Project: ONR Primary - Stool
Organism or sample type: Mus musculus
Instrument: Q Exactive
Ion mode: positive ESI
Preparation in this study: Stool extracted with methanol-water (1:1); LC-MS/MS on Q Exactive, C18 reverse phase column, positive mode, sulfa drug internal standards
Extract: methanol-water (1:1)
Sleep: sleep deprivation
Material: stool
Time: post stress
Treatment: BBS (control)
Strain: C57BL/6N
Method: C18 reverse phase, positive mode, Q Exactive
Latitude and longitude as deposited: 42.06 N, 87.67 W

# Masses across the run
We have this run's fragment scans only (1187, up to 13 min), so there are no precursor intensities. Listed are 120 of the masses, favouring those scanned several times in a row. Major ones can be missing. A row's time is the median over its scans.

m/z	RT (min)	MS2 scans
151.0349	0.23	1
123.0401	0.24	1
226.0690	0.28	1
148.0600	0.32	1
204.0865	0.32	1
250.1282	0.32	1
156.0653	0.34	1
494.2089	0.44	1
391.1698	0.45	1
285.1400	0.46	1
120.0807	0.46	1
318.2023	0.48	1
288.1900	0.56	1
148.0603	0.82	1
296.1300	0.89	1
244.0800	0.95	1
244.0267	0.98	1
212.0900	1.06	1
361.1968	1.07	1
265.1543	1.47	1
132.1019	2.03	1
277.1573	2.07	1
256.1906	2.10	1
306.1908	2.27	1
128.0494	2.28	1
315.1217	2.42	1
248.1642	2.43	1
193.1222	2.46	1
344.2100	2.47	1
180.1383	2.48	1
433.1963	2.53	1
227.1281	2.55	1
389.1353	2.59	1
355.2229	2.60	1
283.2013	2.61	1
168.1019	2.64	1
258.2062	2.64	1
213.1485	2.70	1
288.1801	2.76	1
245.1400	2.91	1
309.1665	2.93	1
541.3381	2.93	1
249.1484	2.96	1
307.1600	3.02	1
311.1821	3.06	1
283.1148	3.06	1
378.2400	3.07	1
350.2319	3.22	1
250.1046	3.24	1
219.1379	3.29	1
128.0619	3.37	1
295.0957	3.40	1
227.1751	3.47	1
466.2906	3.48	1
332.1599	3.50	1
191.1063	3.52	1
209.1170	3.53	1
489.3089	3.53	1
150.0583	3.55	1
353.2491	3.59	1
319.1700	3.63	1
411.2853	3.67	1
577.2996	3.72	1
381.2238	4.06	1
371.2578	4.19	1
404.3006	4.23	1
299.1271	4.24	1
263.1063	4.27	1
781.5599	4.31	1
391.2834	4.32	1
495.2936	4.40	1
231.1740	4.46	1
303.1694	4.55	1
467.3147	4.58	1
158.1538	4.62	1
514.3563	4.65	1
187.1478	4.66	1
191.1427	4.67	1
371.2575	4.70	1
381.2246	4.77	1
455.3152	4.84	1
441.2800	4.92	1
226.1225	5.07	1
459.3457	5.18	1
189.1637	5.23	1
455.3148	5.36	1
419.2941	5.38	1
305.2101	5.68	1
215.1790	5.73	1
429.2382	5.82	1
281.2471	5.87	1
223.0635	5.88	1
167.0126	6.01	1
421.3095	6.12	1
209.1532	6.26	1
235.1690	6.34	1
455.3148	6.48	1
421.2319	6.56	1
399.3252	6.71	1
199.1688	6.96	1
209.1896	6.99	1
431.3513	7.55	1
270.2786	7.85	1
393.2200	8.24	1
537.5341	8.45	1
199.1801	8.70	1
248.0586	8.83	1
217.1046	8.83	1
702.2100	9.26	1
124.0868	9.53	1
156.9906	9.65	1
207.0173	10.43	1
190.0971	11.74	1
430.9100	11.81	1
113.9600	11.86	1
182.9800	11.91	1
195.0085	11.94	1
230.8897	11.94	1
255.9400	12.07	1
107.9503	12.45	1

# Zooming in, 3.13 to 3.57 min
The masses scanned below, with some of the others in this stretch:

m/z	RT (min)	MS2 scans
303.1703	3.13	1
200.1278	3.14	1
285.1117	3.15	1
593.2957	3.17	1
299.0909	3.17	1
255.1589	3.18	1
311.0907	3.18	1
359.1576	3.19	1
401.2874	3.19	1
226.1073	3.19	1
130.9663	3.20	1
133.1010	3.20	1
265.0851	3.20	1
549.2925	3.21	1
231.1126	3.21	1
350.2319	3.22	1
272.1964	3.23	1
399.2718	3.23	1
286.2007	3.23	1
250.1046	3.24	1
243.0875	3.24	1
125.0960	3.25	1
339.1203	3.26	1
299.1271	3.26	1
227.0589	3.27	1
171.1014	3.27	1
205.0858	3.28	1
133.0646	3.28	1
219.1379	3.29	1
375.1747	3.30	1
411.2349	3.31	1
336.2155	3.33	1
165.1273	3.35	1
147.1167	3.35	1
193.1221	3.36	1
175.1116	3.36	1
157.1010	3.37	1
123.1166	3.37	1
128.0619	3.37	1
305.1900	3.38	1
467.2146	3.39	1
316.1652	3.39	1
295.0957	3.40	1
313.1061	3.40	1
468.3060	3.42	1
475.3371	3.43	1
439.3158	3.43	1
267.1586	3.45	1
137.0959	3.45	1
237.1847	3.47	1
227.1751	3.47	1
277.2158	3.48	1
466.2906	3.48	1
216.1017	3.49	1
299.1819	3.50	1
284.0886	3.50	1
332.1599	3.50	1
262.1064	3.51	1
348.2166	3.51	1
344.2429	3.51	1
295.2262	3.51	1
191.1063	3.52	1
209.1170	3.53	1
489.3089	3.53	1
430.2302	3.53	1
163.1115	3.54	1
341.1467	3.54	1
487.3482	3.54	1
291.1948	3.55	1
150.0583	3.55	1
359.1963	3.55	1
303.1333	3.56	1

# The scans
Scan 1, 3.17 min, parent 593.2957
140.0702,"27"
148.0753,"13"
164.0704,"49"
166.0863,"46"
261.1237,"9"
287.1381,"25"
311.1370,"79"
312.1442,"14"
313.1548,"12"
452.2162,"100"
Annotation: Likely formula C32H40N4O7 ([M+H]+, ion C32H41N4O7+). Class: Tetrapyrroles and derivatives.
Peak formulas, by exact mass: m/z 140.0702 C7H10NO2+; m/z 148.0753 C9H10NO+; m/z 164.0704 C9H10NO2+; m/z 166.0863 C9H12NO2+; m/z 261.1237 C14H17N2O3+; m/z 287.1381 C16H19N2O3+; m/z 311.1370 C15H21NO6+•; m/z 312.1442 C15H22NO6+; m/z 313.1548 C18H21N2O3+; m/z 452.2162 C25H30N3O5+

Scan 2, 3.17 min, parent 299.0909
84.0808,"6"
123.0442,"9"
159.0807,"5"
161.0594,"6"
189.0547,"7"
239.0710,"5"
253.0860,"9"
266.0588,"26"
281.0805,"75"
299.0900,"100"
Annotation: Likely formula C17H14O5 ([M+H]+, ion C17H15O5+).
Peak formulas, by exact mass: m/z 123.0442 C7H7O2+; m/z 159.0807 C11H11O+; m/z 161.0594 C10H9O2+; m/z 189.0547 C11H9O3+; m/z 239.0710 C15H11O3+; m/z 253.0860 C16H13O3+; m/z 281.0805 C17H13O4+; m/z 299.0900 C17H15O5+ precursor

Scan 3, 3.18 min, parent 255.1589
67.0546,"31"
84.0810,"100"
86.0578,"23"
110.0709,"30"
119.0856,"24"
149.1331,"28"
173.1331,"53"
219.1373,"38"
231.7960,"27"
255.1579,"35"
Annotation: Neutral losses: 2 H2O to 219.1373. Small ions: 119.0856 C9H11+, 110.0709 C5H8N3+, 84.0810 C5H10N+, 67.0546 C5H7+. Often a marker: 110.0709 (histidine immonium), 84.0810 (lysine or pipecolate immonium); isomers are possible.

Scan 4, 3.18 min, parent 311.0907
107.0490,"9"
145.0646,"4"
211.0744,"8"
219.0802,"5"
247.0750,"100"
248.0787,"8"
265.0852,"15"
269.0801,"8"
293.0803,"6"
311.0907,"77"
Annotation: Composition C18H15O5+; not identified further.
Peak formulas, by exact mass: m/z 107.0490 C7H7O+; m/z 145.0646 C10H9O+; m/z 211.0744 C14H11O2+; m/z 219.0802 C16H11O+; m/z 247.0750 C17H11O2+; m/z 265.0852 C17H13O3+; m/z 269.0801 C16H13O4+; m/z 293.0803 C18H13O4+; m/z 311.0907 C18H15O5+ precursor

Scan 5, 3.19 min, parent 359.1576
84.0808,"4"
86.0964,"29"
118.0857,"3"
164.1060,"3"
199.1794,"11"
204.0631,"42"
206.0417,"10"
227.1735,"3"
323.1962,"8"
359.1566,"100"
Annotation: Likely formula C17H24N2O5 ([M+Na]+, ion C17H24N2NaO5+). This scan alone may not settle the call.
Peak formulas, by exact mass: m/z 84.0808 C5H10N+; m/z 86.0964 C5H12N+; m/z 118.0857 C5H12NO2+; m/z 164.1060 C10H14NO+; m/z 204.0631 C9H11NNaO3+; m/z 206.0417 C8H9NNaO4+; m/z 359.1566 C17H24N2NaO5+ precursor

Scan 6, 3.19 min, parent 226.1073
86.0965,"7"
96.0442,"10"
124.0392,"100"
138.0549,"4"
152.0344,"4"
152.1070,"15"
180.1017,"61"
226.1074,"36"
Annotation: Likely formula C11H15NO4 ([M+H]+, ion C11H16NO4+).
Peak formulas, by exact mass: m/z 86.0965 C5H12N+; m/z 96.0442 C5H6NO+; m/z 124.0392 C6H6NO2+; m/z 138.0549 C7H8NO2+; m/z 152.1070 C9H14NO+; m/z 180.1017 C10H14NO2+; m/z 226.1074 C11H16NO4+ precursor
Candidates for C11H15NO4 [M+H]+, with the chance of each: Furoyl-leucine, CC(C)CC(NC(=O)c1ccco1)C(=O)O 15%; C=C=CC(=O)C(=O)NC(CC(C)C)C(=O)O (in silico) 6%; not listed 79%

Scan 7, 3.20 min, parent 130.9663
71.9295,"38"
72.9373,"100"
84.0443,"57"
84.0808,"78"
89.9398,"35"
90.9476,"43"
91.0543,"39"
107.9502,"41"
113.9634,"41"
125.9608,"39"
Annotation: Reads as inorganic or metal-containing ion.

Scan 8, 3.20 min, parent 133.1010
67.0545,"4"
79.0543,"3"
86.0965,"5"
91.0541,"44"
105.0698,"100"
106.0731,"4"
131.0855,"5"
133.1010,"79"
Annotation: Composition C10H13+; not identified further.
Peak formulas, by exact mass: m/z 91.0541 C7H7+; m/z 105.0698 C8H9+; m/z 133.1010 C10H13+ precursor

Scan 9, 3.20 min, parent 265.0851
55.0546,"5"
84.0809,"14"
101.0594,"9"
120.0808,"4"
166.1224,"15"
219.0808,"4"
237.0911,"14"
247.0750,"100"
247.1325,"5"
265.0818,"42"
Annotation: Neutral losses: H2O to 247.0750, CO to 237.0911. Small ions: 101.0594 C5H9O2+, 84.0809 C5H10N+. Ranked ion formulas (unconfirmed): C9H17N2O5S+ 0.18. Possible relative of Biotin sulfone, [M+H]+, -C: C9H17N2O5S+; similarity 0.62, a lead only.

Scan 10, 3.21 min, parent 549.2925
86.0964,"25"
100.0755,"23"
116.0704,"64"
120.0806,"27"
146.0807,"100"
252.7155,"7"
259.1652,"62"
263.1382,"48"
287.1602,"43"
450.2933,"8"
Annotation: Likely formula C27H40N4O8 ([M+H]+, ion C27H41N4O8+).
Peak formulas, by exact mass: m/z 86.0964 C5H12N+; m/z 100.0755 C5H10NO+; m/z 116.0704 C5H10NO2+; m/z 120.0806 C8H10N+; m/z 146.0807 C6H12NO3+; m/z 259.1652 C12H23N2O4+; m/z 263.1382 C14H19N2O3+; m/z 287.1602 C13H23N2O5+

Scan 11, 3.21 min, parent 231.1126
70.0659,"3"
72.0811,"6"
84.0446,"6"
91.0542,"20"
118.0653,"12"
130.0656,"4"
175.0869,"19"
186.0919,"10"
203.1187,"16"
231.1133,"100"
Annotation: Composition C13H15N2O2+; not identified further. Class: Carboxylic acids and derivatives.
Peak formulas, by exact mass: m/z 70.0659 C4H8N+; m/z 72.0811 C4H10N+; m/z 84.0446 C4H6NO+; m/z 91.0542 C7H7+; m/z 118.0653 C8H8N+; m/z 130.0656 C9H8N+; m/z 175.0869 C10H11N2O+; m/z 186.0919 C12H12NO+; m/z 203.1187 C12H15N2O+; m/z 231.1133 C13H15N2O2+ precursor
Candidates, with the chance of each: O=C1NC2CCC(=O)N2C1Cc1ccccc1 as [M+H]+ 6%; 3-benzyl-6-(2-hydroxyethyl)piperazine-2,5-dione, O=C1NC(Cc2ccccc2)C(=O)NC1CCO as [M+H-H2O]+ 4%; not listed 90%

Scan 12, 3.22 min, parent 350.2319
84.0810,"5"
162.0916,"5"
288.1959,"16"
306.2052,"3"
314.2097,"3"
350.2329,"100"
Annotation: Composition C20H32NO4+; not identified further.
Peak formulas, by exact mass: m/z 84.0810 C5H10N+; m/z 162.0916 C10H12NO+; m/z 288.1959 C18H26NO2+; m/z 306.2052 C18H28NO3+; m/z 350.2329 C20H32NO4+ precursor
Candidates for C20H31NO4 [M+H]+, with the chance of each: C=C1CCCC2(C)CC3OC(=O)C(CN(C)CC4OCCO4)C3CC12 12%; not listed 88%

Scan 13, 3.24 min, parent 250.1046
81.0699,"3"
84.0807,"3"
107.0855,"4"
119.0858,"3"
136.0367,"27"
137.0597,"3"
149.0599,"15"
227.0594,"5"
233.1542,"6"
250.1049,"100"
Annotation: Likely formula C11H17NO4 ([M+Na]+, ion C11H17NNaO4+).
Peak formulas, by exact mass: m/z 81.0699 C6H9+; m/z 84.0807 C5H10N+; m/z 107.0855 C8H11+; m/z 119.0858 C9H11+; m/z 136.0367 C5H7NNaO2+; m/z 137.0597 C8H9O2+; m/z 149.0599 C9H9O2+; m/z 250.1049 C11H17NNaO4+ precursor

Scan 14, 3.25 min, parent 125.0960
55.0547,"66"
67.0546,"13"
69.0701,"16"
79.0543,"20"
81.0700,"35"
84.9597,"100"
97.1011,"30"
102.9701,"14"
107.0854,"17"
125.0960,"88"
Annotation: Likely formula C8H12O ([M+H]+, ion C8H13O+).
Peak formulas, by exact mass: m/z 55.0547 C4H7+; m/z 67.0546 C5H7+; m/z 69.0701 C5H9+; m/z 79.0543 C6H7+; m/z 81.0700 C6H9+; m/z 97.1011 C7H13+; m/z 107.0854 C8H11+; m/z 125.0960 C8H13O+ precursor

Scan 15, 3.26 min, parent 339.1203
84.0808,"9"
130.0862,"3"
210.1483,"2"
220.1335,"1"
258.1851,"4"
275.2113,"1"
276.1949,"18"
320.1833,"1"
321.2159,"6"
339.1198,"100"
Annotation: Small ions: 130.0862 C6H12NO2+, 84.0808 C5H10N+. Often a marker: 84.0808 (lysine or pipecolate immonium); isomers are possible.

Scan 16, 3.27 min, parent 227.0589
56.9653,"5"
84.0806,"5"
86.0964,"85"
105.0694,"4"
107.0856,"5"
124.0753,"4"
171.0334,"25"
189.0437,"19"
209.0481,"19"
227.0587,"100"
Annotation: Reads as metal adduct ion. This scan alone may not settle the call.

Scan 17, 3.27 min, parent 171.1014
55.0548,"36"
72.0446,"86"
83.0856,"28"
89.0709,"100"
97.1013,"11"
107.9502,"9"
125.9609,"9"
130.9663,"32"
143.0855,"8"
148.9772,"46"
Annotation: Composition C9H15O3+; not identified further. Much of the strong signal is not assigned to this ion.

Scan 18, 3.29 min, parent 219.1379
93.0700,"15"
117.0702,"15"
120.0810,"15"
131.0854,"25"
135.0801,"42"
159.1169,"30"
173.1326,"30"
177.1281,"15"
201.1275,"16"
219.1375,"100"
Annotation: Neutral losses: H2O to 201.1275, C2H2O to 177.1281, CH2O2 to 173.1326, C2H4O2 to 159.1169. Ranked ion formulas (unconfirmed): C14H19O2+ 0.94. Under C14H19O2+: assigned product ions: 201.1275 C14H17O+, 177.1281 C12H17O+, 173.1326 C13H17+, 159.1169 C12H15+, 135.0801 C9H11O+, 131.0854 C10H11+, 117.0702 C9H9+, 93.0700 C7H9+.

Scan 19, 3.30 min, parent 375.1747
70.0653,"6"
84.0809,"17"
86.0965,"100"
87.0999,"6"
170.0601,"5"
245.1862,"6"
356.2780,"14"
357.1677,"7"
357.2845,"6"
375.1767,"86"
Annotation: Ranked ion formulas (unconfirmed): C16H27N2O8+ 0.65. If right, neutral C16H26N2O8, [M+H]+. Under C16H27N2O8+: assigned ions: 245.1862 C12H25N2O3+, 170.0601 C11H8NO+, 86.0965 C5H12N+, 84.0809 C5H10N+, 70.0653 C4H8N+.

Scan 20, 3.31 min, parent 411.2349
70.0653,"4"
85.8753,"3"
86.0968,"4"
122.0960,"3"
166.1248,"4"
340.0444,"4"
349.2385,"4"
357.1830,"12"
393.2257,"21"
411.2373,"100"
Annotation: Neutral losses: H2O to 393.2257. Small ions: 122.0960 C8H12N+, 86.0968 C5H12N+, 70.0653 C4H8N+. Often a marker: 86.0968 (leucine or isoleucine immonium), 70.0653 (proline immonium); isomers are possible.

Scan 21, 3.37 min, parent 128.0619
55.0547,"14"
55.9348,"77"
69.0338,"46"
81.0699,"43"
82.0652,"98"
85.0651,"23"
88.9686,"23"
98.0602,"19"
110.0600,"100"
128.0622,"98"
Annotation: Unassigned.

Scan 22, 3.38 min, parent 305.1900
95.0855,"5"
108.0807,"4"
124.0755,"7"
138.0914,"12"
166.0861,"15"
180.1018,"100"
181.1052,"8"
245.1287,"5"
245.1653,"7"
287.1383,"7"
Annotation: Small ions: 95.0855 C7H11+.

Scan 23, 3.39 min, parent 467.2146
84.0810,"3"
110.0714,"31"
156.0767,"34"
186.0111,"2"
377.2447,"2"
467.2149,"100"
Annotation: Composition C24H32N2NaO6+; not identified further. Another ion of the same compound would help confirm this.

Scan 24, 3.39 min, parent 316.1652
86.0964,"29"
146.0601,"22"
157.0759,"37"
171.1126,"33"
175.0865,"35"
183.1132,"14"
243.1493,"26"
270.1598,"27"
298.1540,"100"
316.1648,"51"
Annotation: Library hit: CC(C)CC1NC(=O)C2CC3(O)c4ccccc4NC3N2C1=O; C17H21N3O3; [M+H]+. A positional isomer or stereoisomer could give the same spectrum.
Peak formulas, by exact mass: m/z 86.0964 C5H12N+; m/z 146.0601 C9H8NO+; m/z 157.0759 C10H9N2+; m/z 171.1126 C8H15N2O2+; m/z 175.0865 C10H11N2O+; m/z 183.1132 C9H15N2O2+; m/z 243.1493 C15H19N2O+; m/z 270.1598 C16H20N3O+; m/z 298.1540 C17H20N3O2+; m/z 316.1648 C17H22N3O3+ precursor

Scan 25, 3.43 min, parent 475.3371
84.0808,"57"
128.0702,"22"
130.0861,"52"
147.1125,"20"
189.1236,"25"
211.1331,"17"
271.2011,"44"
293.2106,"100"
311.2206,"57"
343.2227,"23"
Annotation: Tentative composition C24H47N2O7+.
Peak formulas, by exact mass: m/z 84.0808 C5H10N+; m/z 128.0702 C6H10NO2+; m/z 130.0861 C6H12NO2+; m/z 147.1125 C6H15N2O2+; m/z 189.1236 C8H17N2O3+; m/z 211.1331 C12H19O3+; m/z 271.2011 C14H27N2O3+; m/z 311.2206 C18H31O4+; m/z 343.2227 C17H31N2O5+

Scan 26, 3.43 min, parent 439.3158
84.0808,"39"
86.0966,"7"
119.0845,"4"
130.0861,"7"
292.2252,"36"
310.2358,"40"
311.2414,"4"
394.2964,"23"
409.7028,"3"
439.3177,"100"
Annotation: Tentative composition C24H43N2O5+. This scan alone may not settle the call.
Peak formulas, by exact mass: m/z 84.0808 C5H10N+; m/z 86.0966 C5H12N+; m/z 119.0845 C9H11+; m/z 130.0861 C6H12NO2+; m/z 394.2964 C23H40NO4+; m/z 439.3177 C24H43N2O5+ precursor

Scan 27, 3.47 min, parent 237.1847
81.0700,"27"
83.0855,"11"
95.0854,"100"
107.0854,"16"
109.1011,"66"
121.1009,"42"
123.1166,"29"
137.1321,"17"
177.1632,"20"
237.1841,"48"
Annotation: Likely formula C15H24O2 ([M+H]+, ion C15H25O2+).
Peak formulas, by exact mass: m/z 81.0700 C6H9+; m/z 83.0855 C6H11+; m/z 95.0854 C7H11+; m/z 107.0854 C8H11+; m/z 109.1011 C8H13+; m/z 121.1009 C9H13+; m/z 123.1166 C9H15+; m/z 137.1321 C10H17+; m/z 177.1632 C13H21+; m/z 237.1841 C15H25O2+ precursor

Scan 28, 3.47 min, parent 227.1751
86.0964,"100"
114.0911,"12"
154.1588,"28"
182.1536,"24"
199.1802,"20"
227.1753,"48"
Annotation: Tentatively Cyclo(L-leucyl-leucyl), CC(C)CC1NC(=O)C(CC(C)C)NC1=O or a related isomer (C12H22N2O2, [M+H]+). Class: Carboxylic acids and derivatives.
Peak formulas, by exact mass: m/z 86.0964 C5H12N+; m/z 114.0911 C6H12NO+; m/z 154.1588 C10H20N+; m/z 182.1536 C11H20NO+; m/z 199.1802 C11H23N2O+; m/z 227.1753 C12H23N2O2+ precursor

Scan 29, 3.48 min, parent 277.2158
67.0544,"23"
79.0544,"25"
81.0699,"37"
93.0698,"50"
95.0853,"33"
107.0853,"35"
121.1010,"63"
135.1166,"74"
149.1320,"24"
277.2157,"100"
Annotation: Composition C18H29O2+; not identified further.
Peak formulas, by exact mass: m/z 67.0544 C5H7+; m/z 79.0544 C6H7+; m/z 81.0699 C6H9+; m/z 93.0698 C7H9+; m/z 95.0853 C7H11+; m/z 107.0853 C8H11+; m/z 121.1010 C9H13+; m/z 135.1166 C10H15+; m/z 149.1320 C11H17+; m/z 277.2157 C18H29O2+ precursor

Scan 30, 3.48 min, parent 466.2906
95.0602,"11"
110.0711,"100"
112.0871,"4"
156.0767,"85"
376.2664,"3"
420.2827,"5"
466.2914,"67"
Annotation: Tentative composition C24H40N3O6+. Class: Carboxylic acids and derivatives.
Peak formulas, by exact mass: m/z 95.0602 C5H7N2+; m/z 110.0711 C5H8N3+; m/z 156.0767 C6H10N3O2+; m/z 466.2914 C24H40N3O6+ precursor

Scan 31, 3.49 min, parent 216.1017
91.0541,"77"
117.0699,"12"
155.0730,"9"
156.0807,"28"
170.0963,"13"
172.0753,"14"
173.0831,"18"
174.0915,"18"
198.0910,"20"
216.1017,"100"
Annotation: Composition C13H14NO2+; not identified further.
Peak formulas, by exact mass: m/z 91.0541 C7H7+; m/z 117.0699 C9H9+; m/z 155.0730 C11H9N+•; m/z 156.0807 C11H10N+; m/z 170.0963 C12H12N+; m/z 172.0753 C11H10NO+; m/z 173.0831 C11H11NO+•; m/z 174.0915 C11H12NO+; m/z 198.0910 C13H12NO+; m/z 216.1017 C13H14NO2+ precursor

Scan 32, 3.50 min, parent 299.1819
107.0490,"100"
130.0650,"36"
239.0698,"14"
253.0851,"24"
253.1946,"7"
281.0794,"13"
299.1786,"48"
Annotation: No confident match or formula.

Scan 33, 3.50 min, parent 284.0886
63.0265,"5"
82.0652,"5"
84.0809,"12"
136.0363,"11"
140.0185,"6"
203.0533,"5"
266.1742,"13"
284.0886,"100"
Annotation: Composition C14H15NNaO4+; not identified further. Another ion of the same compound would help confirm this.

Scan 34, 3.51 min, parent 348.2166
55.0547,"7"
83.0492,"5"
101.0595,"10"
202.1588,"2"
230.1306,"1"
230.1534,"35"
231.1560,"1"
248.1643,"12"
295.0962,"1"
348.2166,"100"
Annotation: Tentative composition C20H30NO4+.
Peak formulas, by exact mass: m/z 55.0547 C4H7+; m/z 83.0492 C5H7O+; m/z 101.0595 C5H9O2+; m/z 202.1588 C14H20N+; m/z 230.1534 C15H20NO+; m/z 248.1643 C15H22NO2+; m/z 348.2166 C20H30NO4+ precursor

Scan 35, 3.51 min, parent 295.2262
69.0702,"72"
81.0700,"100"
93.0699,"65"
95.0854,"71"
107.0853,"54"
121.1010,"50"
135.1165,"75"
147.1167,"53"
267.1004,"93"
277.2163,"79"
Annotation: Composition C18H31O3+; not identified further.
Peak formulas, by exact mass: m/z 69.0702 C5H9+; m/z 81.0700 C6H9+; m/z 93.0699 C7H9+; m/z 95.0854 C7H11+; m/z 107.0853 C8H11+; m/z 121.1010 C9H13+; m/z 135.1165 C10H15+; m/z 147.1167 C11H15+; m/z 277.2163 C18H29O2+

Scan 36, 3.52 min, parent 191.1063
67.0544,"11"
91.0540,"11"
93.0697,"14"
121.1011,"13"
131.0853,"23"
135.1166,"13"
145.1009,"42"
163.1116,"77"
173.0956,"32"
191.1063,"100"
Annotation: Composition C12H15O2+; not identified further.
Peak formulas, by exact mass: m/z 67.0544 C5H7+; m/z 91.0540 C7H7+; m/z 93.0697 C7H9+; m/z 121.1011 C9H13+; m/z 131.0853 C10H11+; m/z 135.1166 C10H15+; m/z 145.1009 C11H13+; m/z 163.1116 C11H15O+; m/z 173.0956 C12H13O+; m/z 191.1063 C12H15O2+ precursor

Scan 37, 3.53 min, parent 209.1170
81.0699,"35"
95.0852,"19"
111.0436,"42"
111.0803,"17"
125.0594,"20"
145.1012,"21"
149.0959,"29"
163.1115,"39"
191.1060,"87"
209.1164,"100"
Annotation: Composition C12H17O3+; not identified further.
Peak formulas, by exact mass: m/z 81.0699 C6H9+; m/z 95.0852 C7H11+; m/z 111.0436 C6H7O2+; m/z 111.0803 C7H11O+; m/z 125.0594 C7H9O2+; m/z 145.1012 C11H13+; m/z 149.0959 C10H13O+; m/z 163.1115 C11H15O+; m/z 191.1060 C12H15O2+; m/z 209.1164 C12H17O3+ precursor

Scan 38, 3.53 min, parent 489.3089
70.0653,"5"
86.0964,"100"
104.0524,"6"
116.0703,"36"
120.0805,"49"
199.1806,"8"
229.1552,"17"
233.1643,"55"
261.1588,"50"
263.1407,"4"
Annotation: Composition C26H41N4O5+; not identified further. Class: Polypeptides.
Peak formulas, by exact mass: m/z 70.0653 C4H8N+; m/z 86.0964 C5H12N+; m/z 116.0703 C5H10NO2+; m/z 120.0805 C8H10N+; m/z 199.1806 C11H23N2O+; m/z 229.1552 C11H21N2O3+; m/z 233.1643 C14H21N2O+; m/z 261.1588 C15H21N2O2+

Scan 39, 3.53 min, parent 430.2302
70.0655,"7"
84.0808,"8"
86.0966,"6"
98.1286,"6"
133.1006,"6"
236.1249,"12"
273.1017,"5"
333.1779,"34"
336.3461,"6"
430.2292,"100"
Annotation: Likely formula C21H33N3O5 ([M+Na]+, ion C21H33N3NaO5+).
Peak formulas, by exact mass: m/z 70.0655 C4H8N+; m/z 84.0808 C5H10N+; m/z 86.0966 C5H12N+; m/z 133.1006 C10H13+; m/z 236.1249 C11H19NNaO3+; m/z 333.1779 C16H26N2NaO4+; m/z 430.2292 C21H33N3NaO5+ precursor

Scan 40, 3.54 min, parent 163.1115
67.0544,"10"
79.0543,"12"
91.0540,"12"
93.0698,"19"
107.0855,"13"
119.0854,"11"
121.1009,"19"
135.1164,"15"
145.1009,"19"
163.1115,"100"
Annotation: Composition C11H15O+; not identified further.
Peak formulas, by exact mass: m/z 67.0544 C5H7+; m/z 79.0543 C6H7+; m/z 91.0540 C7H7+; m/z 93.0698 C7H9+; m/z 107.0855 C8H11+; m/z 119.0854 C9H11+; m/z 121.1009 C9H13+; m/z 135.1164 C10H15+; m/z 145.1009 C11H13+; m/z 163.1115 C11H15O+ precursor

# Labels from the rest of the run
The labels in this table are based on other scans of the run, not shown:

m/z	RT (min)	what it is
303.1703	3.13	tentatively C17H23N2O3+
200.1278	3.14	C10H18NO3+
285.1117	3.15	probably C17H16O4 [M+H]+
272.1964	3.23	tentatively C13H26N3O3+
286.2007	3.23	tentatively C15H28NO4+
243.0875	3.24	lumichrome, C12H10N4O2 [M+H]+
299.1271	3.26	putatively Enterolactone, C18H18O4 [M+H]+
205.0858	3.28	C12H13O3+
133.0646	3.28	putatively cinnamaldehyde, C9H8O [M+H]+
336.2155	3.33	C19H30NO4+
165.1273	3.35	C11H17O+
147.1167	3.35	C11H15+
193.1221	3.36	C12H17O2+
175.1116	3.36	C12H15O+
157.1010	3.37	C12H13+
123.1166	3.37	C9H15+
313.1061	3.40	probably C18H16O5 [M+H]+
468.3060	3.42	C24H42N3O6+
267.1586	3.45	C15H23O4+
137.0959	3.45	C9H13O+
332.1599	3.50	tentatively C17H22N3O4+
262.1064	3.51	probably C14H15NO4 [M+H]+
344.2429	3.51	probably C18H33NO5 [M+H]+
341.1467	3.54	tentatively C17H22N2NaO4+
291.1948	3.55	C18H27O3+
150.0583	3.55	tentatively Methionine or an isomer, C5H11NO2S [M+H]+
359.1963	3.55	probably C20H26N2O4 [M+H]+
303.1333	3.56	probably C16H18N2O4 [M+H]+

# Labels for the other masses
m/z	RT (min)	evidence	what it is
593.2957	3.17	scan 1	probably C32H40N4O7 [M+H]+
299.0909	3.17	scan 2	probably C17H14O5 [M+H]+
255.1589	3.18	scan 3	unassigned
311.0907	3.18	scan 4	C18H15O5+
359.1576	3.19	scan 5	probably C17H24N2O5 [M+Na]+
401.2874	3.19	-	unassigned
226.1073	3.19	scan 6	probably C11H15NO4 [M+H]+
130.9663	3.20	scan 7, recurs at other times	probably an inorganic or metal-containing ion (perhaps background, or a peak's tail)
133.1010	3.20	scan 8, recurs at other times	C10H13+ (perhaps background, or a peak's tail)
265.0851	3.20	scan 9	unassigned
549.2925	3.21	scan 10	probably C27H40N4O8 [M+H]+
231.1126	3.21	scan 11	C13H15N2O2+
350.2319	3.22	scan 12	C20H32NO4+
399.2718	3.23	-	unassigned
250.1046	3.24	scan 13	probably C11H17NO4 [M+Na]+
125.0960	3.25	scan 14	probably C8H12O [M+H]+
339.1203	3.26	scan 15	unassigned
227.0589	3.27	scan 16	probably a metal adduct ion
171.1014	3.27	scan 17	probably C9H15O3+ (the spectrum may be mixed)
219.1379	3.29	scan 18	unassigned
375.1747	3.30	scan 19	unassigned
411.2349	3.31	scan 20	unassigned
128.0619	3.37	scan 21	unassigned
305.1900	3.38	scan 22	unassigned
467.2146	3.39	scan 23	probably C24H32N2NaO6+
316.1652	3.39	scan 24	putatively CC(C)CC1NC(=O)C2CC3(O)c4ccccc4NC3N2C1=O or an isomer, C17H21N3O3 [M+H]+
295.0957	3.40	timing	probably [M+H-H2O]+ of the molecule that gives 313.1061 (C18H16O5)
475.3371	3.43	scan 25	tentatively C24H47N2O7+
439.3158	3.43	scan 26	tentatively C24H43N2O5+
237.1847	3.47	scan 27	probably C15H24O2 [M+H]+
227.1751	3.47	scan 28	tentatively Cyclo(L-leucyl-leucyl) or an isomer, C12H22N2O2 [M+H]+
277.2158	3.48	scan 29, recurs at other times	C18H29O2+ (perhaps background, or a peak's tail)
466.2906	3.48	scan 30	tentatively C24H40N3O6+
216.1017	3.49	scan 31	C13H14NO2+
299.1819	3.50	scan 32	unassigned
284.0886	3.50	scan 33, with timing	probably [M+Na]+ of the molecule that gives 262.1064 (C14H15NO4)
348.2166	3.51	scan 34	tentatively C20H30NO4+
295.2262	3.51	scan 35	C18H31O3+
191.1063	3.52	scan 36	C12H15O2+
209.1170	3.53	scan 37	C12H17O3+
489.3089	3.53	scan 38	C26H41N4O5+
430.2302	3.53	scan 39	probably C21H33N3O5 [M+Na]+
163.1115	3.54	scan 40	C11H15O+
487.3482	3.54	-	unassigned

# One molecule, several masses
- At 3.40 min, 2 masses probably come from one molecule, C18H16O5: 313.1061 [M+H]+ and 295.0957 [M+H-H2O]+.
- At 3.51 min, 2 masses probably come from one molecule, C14H15NO4: 262.1064 [M+H]+ and 284.0886 [M+Na]+.